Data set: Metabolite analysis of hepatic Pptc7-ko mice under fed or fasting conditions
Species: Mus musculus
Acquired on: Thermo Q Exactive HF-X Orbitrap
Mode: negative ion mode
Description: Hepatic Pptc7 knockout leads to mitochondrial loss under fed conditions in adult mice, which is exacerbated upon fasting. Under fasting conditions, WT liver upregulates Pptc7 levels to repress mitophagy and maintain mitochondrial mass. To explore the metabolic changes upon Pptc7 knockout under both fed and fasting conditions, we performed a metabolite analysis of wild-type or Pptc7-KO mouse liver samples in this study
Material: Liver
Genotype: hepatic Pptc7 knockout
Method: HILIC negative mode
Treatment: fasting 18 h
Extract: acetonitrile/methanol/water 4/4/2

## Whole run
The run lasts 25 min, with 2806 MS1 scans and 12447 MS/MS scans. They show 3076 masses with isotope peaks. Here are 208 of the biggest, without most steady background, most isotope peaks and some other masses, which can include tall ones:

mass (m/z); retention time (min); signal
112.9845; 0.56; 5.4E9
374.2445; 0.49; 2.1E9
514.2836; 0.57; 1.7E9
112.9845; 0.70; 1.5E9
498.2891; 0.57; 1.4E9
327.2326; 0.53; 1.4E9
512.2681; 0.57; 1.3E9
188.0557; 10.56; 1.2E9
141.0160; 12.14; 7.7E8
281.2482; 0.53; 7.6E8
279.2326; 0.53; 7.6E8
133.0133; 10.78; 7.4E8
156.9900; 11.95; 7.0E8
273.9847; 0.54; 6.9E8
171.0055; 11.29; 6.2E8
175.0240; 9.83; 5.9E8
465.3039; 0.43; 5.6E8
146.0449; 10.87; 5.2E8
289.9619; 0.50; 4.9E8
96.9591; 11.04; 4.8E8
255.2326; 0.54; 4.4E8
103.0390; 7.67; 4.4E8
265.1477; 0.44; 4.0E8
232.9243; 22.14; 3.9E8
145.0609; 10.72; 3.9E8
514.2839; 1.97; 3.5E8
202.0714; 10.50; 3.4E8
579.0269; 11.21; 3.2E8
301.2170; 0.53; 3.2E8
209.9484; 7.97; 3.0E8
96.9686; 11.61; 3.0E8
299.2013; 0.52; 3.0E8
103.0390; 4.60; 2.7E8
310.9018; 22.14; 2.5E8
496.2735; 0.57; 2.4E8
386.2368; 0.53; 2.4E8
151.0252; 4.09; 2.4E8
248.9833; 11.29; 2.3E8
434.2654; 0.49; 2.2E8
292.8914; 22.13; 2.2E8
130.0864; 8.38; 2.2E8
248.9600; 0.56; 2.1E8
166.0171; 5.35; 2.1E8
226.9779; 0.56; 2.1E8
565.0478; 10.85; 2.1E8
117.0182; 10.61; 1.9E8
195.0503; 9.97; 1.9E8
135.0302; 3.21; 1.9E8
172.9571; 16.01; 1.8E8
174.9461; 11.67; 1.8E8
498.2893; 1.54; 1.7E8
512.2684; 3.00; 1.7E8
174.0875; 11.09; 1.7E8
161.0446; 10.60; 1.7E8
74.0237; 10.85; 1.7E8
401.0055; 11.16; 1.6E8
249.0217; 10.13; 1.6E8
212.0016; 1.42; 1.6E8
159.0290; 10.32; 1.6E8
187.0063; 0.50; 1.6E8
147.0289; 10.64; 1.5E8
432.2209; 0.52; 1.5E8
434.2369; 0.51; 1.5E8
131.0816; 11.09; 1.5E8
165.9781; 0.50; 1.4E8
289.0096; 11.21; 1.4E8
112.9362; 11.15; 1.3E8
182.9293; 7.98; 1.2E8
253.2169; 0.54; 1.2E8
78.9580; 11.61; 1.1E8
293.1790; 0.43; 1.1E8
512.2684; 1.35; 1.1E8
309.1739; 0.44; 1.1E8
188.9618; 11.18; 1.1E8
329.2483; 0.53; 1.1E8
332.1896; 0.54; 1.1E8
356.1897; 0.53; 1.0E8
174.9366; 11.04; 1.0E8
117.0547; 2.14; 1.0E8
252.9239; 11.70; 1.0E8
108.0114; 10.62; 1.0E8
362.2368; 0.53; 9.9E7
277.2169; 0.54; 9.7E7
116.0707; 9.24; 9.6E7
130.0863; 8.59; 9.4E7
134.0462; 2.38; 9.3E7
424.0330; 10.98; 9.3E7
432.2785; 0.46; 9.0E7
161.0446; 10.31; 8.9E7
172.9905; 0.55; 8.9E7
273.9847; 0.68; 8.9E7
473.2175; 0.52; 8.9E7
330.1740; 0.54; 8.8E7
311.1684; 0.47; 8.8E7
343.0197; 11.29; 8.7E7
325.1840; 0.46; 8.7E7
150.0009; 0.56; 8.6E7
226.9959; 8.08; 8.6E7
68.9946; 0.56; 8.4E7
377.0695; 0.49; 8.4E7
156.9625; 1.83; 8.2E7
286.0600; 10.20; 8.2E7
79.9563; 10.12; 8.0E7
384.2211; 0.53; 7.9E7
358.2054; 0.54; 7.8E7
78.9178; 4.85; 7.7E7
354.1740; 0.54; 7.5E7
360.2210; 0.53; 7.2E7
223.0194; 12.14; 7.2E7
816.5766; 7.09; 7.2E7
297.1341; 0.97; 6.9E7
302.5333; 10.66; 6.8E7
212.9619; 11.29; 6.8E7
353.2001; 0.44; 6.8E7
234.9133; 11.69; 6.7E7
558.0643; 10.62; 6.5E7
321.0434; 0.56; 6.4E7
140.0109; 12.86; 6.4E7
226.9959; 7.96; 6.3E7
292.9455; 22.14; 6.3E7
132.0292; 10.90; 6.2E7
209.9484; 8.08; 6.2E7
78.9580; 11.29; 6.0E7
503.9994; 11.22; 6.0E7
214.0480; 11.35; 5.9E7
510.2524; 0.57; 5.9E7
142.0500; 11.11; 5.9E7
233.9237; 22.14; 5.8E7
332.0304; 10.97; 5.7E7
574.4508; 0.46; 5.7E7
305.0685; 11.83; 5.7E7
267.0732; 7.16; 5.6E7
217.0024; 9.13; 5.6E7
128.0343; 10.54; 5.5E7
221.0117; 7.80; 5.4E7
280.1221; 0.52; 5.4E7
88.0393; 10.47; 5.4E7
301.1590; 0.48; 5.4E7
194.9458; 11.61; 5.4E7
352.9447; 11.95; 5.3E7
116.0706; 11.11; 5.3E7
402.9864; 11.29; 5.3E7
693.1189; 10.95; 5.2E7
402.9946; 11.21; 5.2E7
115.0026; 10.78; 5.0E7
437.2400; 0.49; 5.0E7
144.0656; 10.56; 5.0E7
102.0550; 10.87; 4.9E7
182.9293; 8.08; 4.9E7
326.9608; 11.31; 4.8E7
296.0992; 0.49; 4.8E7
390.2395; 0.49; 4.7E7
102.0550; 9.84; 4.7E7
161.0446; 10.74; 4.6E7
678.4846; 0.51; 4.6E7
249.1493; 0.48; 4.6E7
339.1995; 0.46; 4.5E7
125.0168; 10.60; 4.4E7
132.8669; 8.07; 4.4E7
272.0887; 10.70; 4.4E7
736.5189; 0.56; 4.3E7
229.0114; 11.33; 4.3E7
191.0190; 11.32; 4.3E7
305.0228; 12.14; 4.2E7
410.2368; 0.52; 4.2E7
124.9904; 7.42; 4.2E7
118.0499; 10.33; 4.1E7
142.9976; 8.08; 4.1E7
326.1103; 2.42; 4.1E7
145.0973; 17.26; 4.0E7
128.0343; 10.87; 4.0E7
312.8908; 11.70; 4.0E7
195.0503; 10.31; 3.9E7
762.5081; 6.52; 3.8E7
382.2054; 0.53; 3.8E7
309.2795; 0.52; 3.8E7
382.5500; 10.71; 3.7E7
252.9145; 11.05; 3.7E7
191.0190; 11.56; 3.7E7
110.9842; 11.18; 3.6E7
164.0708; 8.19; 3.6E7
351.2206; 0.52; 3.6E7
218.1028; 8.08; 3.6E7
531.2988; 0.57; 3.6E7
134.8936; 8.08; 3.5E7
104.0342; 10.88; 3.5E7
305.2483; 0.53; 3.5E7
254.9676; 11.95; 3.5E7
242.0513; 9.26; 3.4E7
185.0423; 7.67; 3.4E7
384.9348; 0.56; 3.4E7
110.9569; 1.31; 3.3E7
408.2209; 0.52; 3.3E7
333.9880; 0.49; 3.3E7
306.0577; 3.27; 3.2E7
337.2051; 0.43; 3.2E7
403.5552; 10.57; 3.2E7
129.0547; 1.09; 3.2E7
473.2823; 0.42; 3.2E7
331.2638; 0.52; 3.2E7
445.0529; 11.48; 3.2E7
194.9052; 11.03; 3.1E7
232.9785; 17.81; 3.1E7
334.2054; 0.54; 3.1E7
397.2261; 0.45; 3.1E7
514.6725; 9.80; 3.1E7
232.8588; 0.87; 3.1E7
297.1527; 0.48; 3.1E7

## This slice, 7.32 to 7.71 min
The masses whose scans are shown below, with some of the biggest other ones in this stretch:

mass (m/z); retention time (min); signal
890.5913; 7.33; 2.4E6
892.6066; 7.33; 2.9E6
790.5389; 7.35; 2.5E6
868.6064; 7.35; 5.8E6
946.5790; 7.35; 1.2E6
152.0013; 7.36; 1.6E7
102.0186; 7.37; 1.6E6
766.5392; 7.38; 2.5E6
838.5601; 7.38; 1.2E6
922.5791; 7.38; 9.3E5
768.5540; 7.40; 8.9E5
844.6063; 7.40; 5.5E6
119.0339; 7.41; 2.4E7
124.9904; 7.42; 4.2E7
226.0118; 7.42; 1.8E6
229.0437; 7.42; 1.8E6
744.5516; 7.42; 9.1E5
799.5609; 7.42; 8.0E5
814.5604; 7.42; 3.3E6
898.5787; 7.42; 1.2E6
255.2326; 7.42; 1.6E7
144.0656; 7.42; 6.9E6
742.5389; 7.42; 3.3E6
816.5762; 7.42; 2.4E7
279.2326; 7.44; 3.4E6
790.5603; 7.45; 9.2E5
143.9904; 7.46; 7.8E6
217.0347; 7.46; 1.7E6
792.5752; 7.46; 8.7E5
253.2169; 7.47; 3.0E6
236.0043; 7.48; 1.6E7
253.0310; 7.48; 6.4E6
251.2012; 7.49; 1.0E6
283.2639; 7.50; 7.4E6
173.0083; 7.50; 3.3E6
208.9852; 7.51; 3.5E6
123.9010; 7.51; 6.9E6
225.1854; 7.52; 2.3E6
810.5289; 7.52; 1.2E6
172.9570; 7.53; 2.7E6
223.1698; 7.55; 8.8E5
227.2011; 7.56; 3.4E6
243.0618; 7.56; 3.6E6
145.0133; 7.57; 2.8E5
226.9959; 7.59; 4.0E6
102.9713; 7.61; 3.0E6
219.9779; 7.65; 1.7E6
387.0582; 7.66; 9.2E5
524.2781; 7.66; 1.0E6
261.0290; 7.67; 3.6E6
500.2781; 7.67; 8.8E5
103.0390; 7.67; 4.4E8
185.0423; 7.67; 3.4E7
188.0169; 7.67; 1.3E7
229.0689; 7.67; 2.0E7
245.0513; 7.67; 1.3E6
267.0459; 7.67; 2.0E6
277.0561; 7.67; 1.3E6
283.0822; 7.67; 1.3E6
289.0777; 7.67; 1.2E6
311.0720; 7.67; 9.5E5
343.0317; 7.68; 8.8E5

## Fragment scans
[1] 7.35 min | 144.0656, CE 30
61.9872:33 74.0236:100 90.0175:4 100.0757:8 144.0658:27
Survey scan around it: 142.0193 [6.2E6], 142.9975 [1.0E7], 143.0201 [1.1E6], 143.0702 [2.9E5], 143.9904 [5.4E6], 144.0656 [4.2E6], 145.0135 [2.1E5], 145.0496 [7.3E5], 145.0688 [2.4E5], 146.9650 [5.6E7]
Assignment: The ion is C6H10NO3-.
Fragment ions:
- 144.0658 C6H10NO3- precursor
- 100.0757 C5H10NO- (CO2 lost)
- 74.0236 C2H4NO2- (C4H6O lost)

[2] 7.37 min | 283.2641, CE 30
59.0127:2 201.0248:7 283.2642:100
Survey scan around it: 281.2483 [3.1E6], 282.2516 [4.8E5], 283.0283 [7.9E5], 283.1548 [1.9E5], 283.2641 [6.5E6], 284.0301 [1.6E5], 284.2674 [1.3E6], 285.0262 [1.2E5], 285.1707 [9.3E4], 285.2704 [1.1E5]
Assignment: The ion is C18H35O2-.

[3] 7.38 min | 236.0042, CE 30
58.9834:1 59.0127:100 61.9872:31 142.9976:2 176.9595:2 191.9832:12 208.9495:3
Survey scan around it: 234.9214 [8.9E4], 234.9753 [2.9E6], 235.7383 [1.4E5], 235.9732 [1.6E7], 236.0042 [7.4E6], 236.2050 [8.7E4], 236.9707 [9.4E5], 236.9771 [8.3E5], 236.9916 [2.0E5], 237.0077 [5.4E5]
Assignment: Tentative formulas, best first: C6H6NO9- 0.75; C7H10NO4S2- 0.24. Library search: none. The spectrum may be mixed.

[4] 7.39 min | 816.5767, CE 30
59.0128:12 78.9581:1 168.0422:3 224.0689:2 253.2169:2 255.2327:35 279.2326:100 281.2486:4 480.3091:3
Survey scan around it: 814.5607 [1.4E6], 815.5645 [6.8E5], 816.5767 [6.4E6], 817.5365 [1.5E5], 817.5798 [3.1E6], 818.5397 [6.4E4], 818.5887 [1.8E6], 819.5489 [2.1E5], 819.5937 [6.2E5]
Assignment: C44H83NO10P-; most likely C42H80NO8P as [M+CH3COO]-. No structure assigned.
Fragment ions:
- 279.2326 C18H31O2-
- 59.0128 C2H3O2-

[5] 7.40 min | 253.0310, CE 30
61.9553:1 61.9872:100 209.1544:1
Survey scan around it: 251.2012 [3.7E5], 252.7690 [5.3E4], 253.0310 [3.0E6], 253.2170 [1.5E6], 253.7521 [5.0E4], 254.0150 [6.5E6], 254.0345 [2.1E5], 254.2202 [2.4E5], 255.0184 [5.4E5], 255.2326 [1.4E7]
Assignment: Likely inorganic or metal-containing ion. A better scan would help confirm this.

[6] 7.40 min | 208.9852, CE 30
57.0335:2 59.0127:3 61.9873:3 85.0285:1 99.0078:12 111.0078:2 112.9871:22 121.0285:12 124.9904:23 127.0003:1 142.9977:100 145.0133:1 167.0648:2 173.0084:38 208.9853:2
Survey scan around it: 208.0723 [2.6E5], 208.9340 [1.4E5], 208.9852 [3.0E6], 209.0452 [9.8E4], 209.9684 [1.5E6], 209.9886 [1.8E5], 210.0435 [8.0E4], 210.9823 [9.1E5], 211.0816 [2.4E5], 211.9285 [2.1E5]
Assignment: The ion is C6H6ClO6-.
Fragment ions:
- 208.9853 C6H6ClO6- precursor
- 173.0084 C6H5O6- (HCl lost)
- 142.9977 C5H3O5- (CH3ClO lost)
- 112.9871 C4HO4- (C2H5ClO2 lost)
- 99.0078 C4H3O3- (C2H3ClO3 lost)

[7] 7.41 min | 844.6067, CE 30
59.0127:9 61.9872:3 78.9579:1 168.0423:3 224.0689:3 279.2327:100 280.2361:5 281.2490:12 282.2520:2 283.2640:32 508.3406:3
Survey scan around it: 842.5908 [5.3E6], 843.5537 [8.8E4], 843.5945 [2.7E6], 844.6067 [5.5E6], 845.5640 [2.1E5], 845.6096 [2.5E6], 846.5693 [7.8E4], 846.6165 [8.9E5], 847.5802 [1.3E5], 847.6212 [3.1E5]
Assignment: C46H87NO10P-; most likely C44H84NO8P as [M+CH3COO]-. No structure assigned. Class: Glycerophospholipids.
Fragment ions:
- 59.0127 C2H3O2-

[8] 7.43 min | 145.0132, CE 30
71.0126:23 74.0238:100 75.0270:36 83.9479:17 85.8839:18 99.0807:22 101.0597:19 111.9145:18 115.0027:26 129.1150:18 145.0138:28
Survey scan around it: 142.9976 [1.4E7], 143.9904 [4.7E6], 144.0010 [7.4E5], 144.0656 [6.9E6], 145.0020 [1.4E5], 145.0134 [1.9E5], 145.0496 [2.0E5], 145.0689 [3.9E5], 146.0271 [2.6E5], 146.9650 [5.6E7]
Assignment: Ion formula probably C5H5O5-. The spectrum may be mixed.

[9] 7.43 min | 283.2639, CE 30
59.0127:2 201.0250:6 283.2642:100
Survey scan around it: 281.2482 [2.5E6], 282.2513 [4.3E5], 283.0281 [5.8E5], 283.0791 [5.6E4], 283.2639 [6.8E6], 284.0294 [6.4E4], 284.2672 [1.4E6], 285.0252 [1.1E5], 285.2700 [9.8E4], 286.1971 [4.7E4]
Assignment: The ion is C18H35O2-.

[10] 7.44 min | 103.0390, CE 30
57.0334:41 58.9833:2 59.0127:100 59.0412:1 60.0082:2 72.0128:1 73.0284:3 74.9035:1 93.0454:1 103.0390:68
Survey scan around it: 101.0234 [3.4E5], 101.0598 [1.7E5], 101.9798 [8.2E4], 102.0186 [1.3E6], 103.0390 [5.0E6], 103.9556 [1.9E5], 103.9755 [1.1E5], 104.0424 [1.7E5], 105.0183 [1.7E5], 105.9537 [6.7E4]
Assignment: The ion is C4H7O3-.
Fragment ions:
- 103.0390 C4H7O3- precursor
- 59.0127 C2H3O2- (C2H4O lost)
- 57.0334 C3H5O- (CH2O2 lost)

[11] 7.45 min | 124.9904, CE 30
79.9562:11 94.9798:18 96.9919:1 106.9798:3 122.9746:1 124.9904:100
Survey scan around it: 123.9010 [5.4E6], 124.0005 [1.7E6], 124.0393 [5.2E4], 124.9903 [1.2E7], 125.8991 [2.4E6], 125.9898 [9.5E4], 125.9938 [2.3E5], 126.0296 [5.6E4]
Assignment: Likely inorganic or metal-containing ion.

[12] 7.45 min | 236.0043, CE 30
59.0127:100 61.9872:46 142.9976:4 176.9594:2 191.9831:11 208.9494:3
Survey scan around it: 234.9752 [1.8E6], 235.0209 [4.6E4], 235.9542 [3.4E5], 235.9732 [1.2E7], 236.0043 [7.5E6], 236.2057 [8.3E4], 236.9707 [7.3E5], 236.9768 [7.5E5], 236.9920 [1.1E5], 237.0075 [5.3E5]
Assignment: Tentative formulas, best first: C6H6NO9- 0.72; C7H10NO4S2- 0.27. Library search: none. The spectrum may be mixed.

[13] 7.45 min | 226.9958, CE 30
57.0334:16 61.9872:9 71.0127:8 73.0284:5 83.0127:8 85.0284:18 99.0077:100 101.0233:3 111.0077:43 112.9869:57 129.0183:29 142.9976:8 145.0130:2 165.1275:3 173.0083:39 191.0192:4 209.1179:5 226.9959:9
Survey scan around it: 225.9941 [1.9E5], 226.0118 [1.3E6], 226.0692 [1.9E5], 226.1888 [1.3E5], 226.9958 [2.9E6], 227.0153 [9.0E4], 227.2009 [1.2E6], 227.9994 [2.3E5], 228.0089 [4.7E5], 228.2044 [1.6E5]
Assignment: C6H8ClO7-; most likely C6H9ClO7 as [M-H]-. No structure assigned.
Structure candidates, most likely first:
- 8% O=C1OC(C(O)CO)C2(O)OC12O as [M+Cl]-
- 7% 5-[(1S)-1,2-dihydroxyethyl]-4-hydroperoxyoxolane-2,3-dione, O=C1OC(C(O)CO)C(OO)C1=O as [M+Cl]-
- 6% 5-[(1S)-1,2-dihydroxyethyl]-3,3-dihydroxyoxolane-2,4-dione, O=C1OC(C(O)CO)C(=O)C1(O)O as [M+Cl]-
- 4% O=C(O)C(O)C(O)C(Cl)C(O)C(=O)O as [M-H]- (in silico)
- 75% something else
Fragment ions:
- 226.9959 C6H8ClO7- precursor
- 191.0192 C6H7O7- (HCl lost)
- 173.0083 C6H5O6-
- 142.9976 C5H3O5-
- 129.0183 C5H5O4- (CH3ClO3 lost)
- 112.9869 C4HO4-
- 111.0077 C5H3O3-
- 99.0077 C4H3O3- (C2H5ClO4 lost)
- 85.0284 C4H5O2- (C2H3ClO5 lost)
- 83.0127 C4H3O2- (C2H5ClO5 lost)
- 73.0284 C3H5O2- (C3H3ClO5 lost)
- 71.0127 C3H3O2- (C3H5ClO5 lost)
- 57.0334 C3H5O- (C3H3ClO6 lost)

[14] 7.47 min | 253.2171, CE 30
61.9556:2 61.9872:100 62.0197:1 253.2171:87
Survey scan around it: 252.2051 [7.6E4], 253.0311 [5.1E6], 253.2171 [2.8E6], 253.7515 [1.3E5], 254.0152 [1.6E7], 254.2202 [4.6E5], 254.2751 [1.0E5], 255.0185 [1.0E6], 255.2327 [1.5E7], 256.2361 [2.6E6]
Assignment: The ion is C16H29O2-. Much of the strong signal is not assigned to this ion. The spectrum may be mixed.

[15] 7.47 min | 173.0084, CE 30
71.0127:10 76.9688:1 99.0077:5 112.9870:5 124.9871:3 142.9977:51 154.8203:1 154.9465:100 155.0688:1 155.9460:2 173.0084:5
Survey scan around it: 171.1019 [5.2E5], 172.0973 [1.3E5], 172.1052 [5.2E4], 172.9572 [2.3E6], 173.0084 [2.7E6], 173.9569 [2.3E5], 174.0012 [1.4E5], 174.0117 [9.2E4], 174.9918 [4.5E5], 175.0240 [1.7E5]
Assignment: The ion is C6H5O6-. Much of the strong signal is not assigned to this ion.

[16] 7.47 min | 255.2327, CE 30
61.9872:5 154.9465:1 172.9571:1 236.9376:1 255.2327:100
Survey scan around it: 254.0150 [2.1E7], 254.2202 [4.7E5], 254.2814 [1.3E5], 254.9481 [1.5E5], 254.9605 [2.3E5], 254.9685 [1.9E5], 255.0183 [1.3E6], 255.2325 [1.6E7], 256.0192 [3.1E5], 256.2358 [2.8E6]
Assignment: The ion is C16H31O2-.

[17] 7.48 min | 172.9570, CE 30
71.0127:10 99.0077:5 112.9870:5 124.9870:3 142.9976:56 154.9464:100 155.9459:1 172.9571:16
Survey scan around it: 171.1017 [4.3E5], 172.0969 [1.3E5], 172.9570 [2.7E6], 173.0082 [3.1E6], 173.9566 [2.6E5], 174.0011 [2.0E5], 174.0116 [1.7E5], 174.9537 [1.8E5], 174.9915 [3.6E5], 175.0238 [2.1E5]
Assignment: Likely inorganic or metal-containing ion. The spectrum may be mixed.

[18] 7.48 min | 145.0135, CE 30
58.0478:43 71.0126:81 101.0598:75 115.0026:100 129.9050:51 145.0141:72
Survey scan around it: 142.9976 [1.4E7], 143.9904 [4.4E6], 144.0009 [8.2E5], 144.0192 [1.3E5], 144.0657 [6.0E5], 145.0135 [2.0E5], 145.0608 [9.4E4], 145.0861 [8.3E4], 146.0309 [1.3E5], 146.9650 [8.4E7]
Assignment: Ion formula probably C5H5O5-. The spectrum may be mixed.
Fragment ions:
- 145.0141 C5H5O5- precursor
- 115.0026 C4H3O4- (CH2O lost)
- 71.0126 C3H3O2- (C2H2O3 lost)

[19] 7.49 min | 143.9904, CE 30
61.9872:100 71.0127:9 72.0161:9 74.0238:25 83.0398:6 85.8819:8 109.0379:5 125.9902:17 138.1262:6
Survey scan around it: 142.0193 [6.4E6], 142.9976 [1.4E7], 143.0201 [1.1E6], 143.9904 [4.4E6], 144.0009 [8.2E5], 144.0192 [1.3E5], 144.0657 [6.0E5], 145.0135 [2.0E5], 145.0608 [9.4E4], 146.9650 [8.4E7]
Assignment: No confident formula. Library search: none.

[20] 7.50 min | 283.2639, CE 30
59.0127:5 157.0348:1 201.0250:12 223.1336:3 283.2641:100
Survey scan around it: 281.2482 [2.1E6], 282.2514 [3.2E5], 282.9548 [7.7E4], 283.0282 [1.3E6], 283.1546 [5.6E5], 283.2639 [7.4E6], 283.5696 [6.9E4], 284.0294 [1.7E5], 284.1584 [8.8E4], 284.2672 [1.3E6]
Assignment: The ion is C18H35O2-.

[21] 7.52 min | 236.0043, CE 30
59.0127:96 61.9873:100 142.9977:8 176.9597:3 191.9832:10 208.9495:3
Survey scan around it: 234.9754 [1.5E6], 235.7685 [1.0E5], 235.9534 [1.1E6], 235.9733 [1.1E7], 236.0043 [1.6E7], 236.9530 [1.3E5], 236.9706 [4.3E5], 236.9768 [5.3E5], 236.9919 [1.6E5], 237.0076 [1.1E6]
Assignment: Tentative formulas, best first: C6H6NO9- 0.72; C7H10NO4S2- 0.27. Assuming C6H6NO9-: assigned product ions: 142.9977 C5H3O5-, 59.0127 C2H3O2-. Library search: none.

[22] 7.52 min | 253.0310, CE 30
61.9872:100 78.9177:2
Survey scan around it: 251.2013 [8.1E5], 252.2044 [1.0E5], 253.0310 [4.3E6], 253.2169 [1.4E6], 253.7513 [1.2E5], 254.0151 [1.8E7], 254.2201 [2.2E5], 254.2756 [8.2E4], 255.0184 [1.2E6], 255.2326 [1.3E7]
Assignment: Likely inorganic or metal-containing ion. A better scan would help confirm this.

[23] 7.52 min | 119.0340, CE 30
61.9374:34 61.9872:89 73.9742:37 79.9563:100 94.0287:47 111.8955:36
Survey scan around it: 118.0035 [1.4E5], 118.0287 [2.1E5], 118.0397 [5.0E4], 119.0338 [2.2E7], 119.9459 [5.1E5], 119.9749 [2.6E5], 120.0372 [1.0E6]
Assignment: Ion formula probably C4H7O4-. A better scan would help confirm this. Much of the strong signal is not assigned to this ion.

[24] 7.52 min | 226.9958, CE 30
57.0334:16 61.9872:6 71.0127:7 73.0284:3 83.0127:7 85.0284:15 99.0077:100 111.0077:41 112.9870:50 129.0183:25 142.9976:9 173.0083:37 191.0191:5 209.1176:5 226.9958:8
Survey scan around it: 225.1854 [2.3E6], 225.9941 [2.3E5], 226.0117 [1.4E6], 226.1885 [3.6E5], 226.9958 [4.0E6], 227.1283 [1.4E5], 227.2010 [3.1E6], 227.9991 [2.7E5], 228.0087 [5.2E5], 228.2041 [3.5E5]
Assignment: C6H8ClO7-; most likely C6H9ClO7 as [M-H]-. No structure assigned.
Structure candidates, most likely first:
- 8% O=C1OC(C(O)CO)C2(O)OC12O as [M+Cl]-
- 7% 5-[(1S)-1,2-dihydroxyethyl]-4-hydroperoxyoxolane-2,3-dione, O=C1OC(C(O)CO)C(OO)C1=O as [M+Cl]-
- 6% 5-[(1S)-1,2-dihydroxyethyl]-3,3-dihydroxyoxolane-2,4-dione, O=C1OC(C(O)CO)C(=O)C1(O)O as [M+Cl]-
- 4% O=C(O)C(O)C(O)C(Cl)C(O)C(=O)O as [M-H]- (in silico)
- 75% something else
Fragment ions:
- 226.9958 C6H8ClO7- precursor
- 191.0191 C6H7O7- (HCl lost)
- 173.0083 C6H5O6-
- 142.9976 C5H3O5-
- 129.0183 C5H5O4- (CH3ClO3 lost)
- 112.9870 C4HO4-
- 111.0077 C5H3O3-
- 99.0077 C4H3O3- (C2H5ClO4 lost)
- 85.0284 C4H5O2- (C2H3ClO5 lost)
- 83.0127 C4H3O2- (C2H5ClO5 lost)
- 71.0127 C3H3O2- (C3H5ClO5 lost)
- 57.0334 C3H5O- (C3H3ClO6 lost)

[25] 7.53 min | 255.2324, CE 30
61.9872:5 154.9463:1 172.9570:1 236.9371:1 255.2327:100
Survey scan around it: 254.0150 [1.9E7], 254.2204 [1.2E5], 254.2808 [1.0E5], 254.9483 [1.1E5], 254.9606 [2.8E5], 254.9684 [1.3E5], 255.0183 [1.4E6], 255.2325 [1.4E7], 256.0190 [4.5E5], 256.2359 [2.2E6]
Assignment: The ion is C16H31O2-.

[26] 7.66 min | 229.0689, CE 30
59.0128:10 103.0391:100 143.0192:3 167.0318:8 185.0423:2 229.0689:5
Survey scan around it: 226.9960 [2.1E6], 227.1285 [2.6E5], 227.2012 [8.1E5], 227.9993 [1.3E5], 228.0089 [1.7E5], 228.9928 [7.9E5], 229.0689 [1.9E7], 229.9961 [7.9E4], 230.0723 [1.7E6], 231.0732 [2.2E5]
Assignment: The ion is C8H14NaO6-. Another ion of the same compound would help confirm this.
Fragment ions:
- 229.0689 C8H14NaO6- precursor
- 167.0318 C6H8NaO4- (C2H6O2 lost)
- 103.0391 C4H7O3- (C4H7NaO3 lost)
- 59.0128 C2H3O2- (C6H11NaO4 lost)

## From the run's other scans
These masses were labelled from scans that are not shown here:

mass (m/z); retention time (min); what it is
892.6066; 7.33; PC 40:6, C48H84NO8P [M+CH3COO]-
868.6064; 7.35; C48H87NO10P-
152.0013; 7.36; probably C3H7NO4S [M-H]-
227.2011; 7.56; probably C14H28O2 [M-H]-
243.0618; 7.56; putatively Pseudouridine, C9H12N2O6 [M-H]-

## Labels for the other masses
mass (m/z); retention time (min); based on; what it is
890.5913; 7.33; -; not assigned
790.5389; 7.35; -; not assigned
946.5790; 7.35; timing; probably [M+CF3COO]- of the molecule that gives 892.6066 (PC 40:6)
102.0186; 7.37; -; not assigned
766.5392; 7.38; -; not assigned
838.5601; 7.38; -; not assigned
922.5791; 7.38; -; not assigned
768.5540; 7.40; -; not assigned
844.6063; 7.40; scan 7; probably C44H84NO8P [M+CH3COO]-
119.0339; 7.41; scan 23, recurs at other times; tentatively C4H7O4- (the spectrum may be mixed) (perhaps background, or a peak's tail)
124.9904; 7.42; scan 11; probably an inorganic or metal-containing ion
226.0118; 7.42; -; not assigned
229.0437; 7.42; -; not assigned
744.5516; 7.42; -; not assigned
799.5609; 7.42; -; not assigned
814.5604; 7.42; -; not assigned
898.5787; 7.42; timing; probably [M+CF3COO]- of the molecule that gives 844.6063 (C44H84NO8P)
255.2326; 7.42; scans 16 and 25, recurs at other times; probably C16H31O2- (perhaps background, or a peak's tail)
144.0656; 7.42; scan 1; C6H10NO3-
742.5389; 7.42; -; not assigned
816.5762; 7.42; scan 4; probably C42H80NO8P [M+CH3COO]-
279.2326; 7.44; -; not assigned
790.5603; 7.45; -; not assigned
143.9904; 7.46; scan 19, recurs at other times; not assigned (perhaps background, or a peak's tail)
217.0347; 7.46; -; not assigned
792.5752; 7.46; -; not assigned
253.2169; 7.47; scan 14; probably C16H29O2- (the spectrum may be mixed)
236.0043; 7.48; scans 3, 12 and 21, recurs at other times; not assigned (perhaps background, or a peak's tail)
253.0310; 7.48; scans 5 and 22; probably an inorganic or metal-containing ion
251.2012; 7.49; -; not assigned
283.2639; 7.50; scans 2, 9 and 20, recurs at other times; probably C18H35O2- (perhaps background, or a peak's tail)
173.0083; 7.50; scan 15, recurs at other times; probably C6H5O6- (the spectrum may be mixed) (perhaps background, or a peak's tail)
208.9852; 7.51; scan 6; C6H6ClO6-
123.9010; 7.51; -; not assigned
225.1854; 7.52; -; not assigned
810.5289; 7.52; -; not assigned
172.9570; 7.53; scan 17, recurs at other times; probably an inorganic or metal-containing ion (perhaps background, or a peak's tail)
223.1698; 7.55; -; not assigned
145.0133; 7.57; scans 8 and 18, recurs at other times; tentatively C5H5O5- (the spectrum may be mixed) (perhaps background, or a peak's tail)
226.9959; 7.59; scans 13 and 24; probably C6H9ClO7 [M-H]-
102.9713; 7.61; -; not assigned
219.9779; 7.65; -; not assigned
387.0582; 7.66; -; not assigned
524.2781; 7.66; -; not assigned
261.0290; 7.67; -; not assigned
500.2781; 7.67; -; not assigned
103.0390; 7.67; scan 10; C4H7O3-
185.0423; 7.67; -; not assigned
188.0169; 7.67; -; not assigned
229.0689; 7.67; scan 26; probably C8H14NaO6-
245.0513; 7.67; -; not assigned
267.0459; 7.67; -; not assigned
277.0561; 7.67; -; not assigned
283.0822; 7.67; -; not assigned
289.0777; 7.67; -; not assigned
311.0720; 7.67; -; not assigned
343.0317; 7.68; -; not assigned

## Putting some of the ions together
- At 7.33 min, 2 masses probably come from one molecule, PC 40:6 (C48H84NO8P): 892.6066 [M+CH3COO]- and 946.5790 [M+CF3COO]-.
- At 7.40 min, 2 masses probably come from one molecule, C44H84NO8P: 844.6063 [M+CH3COO]- and 898.5787 [M+CF3COO]-.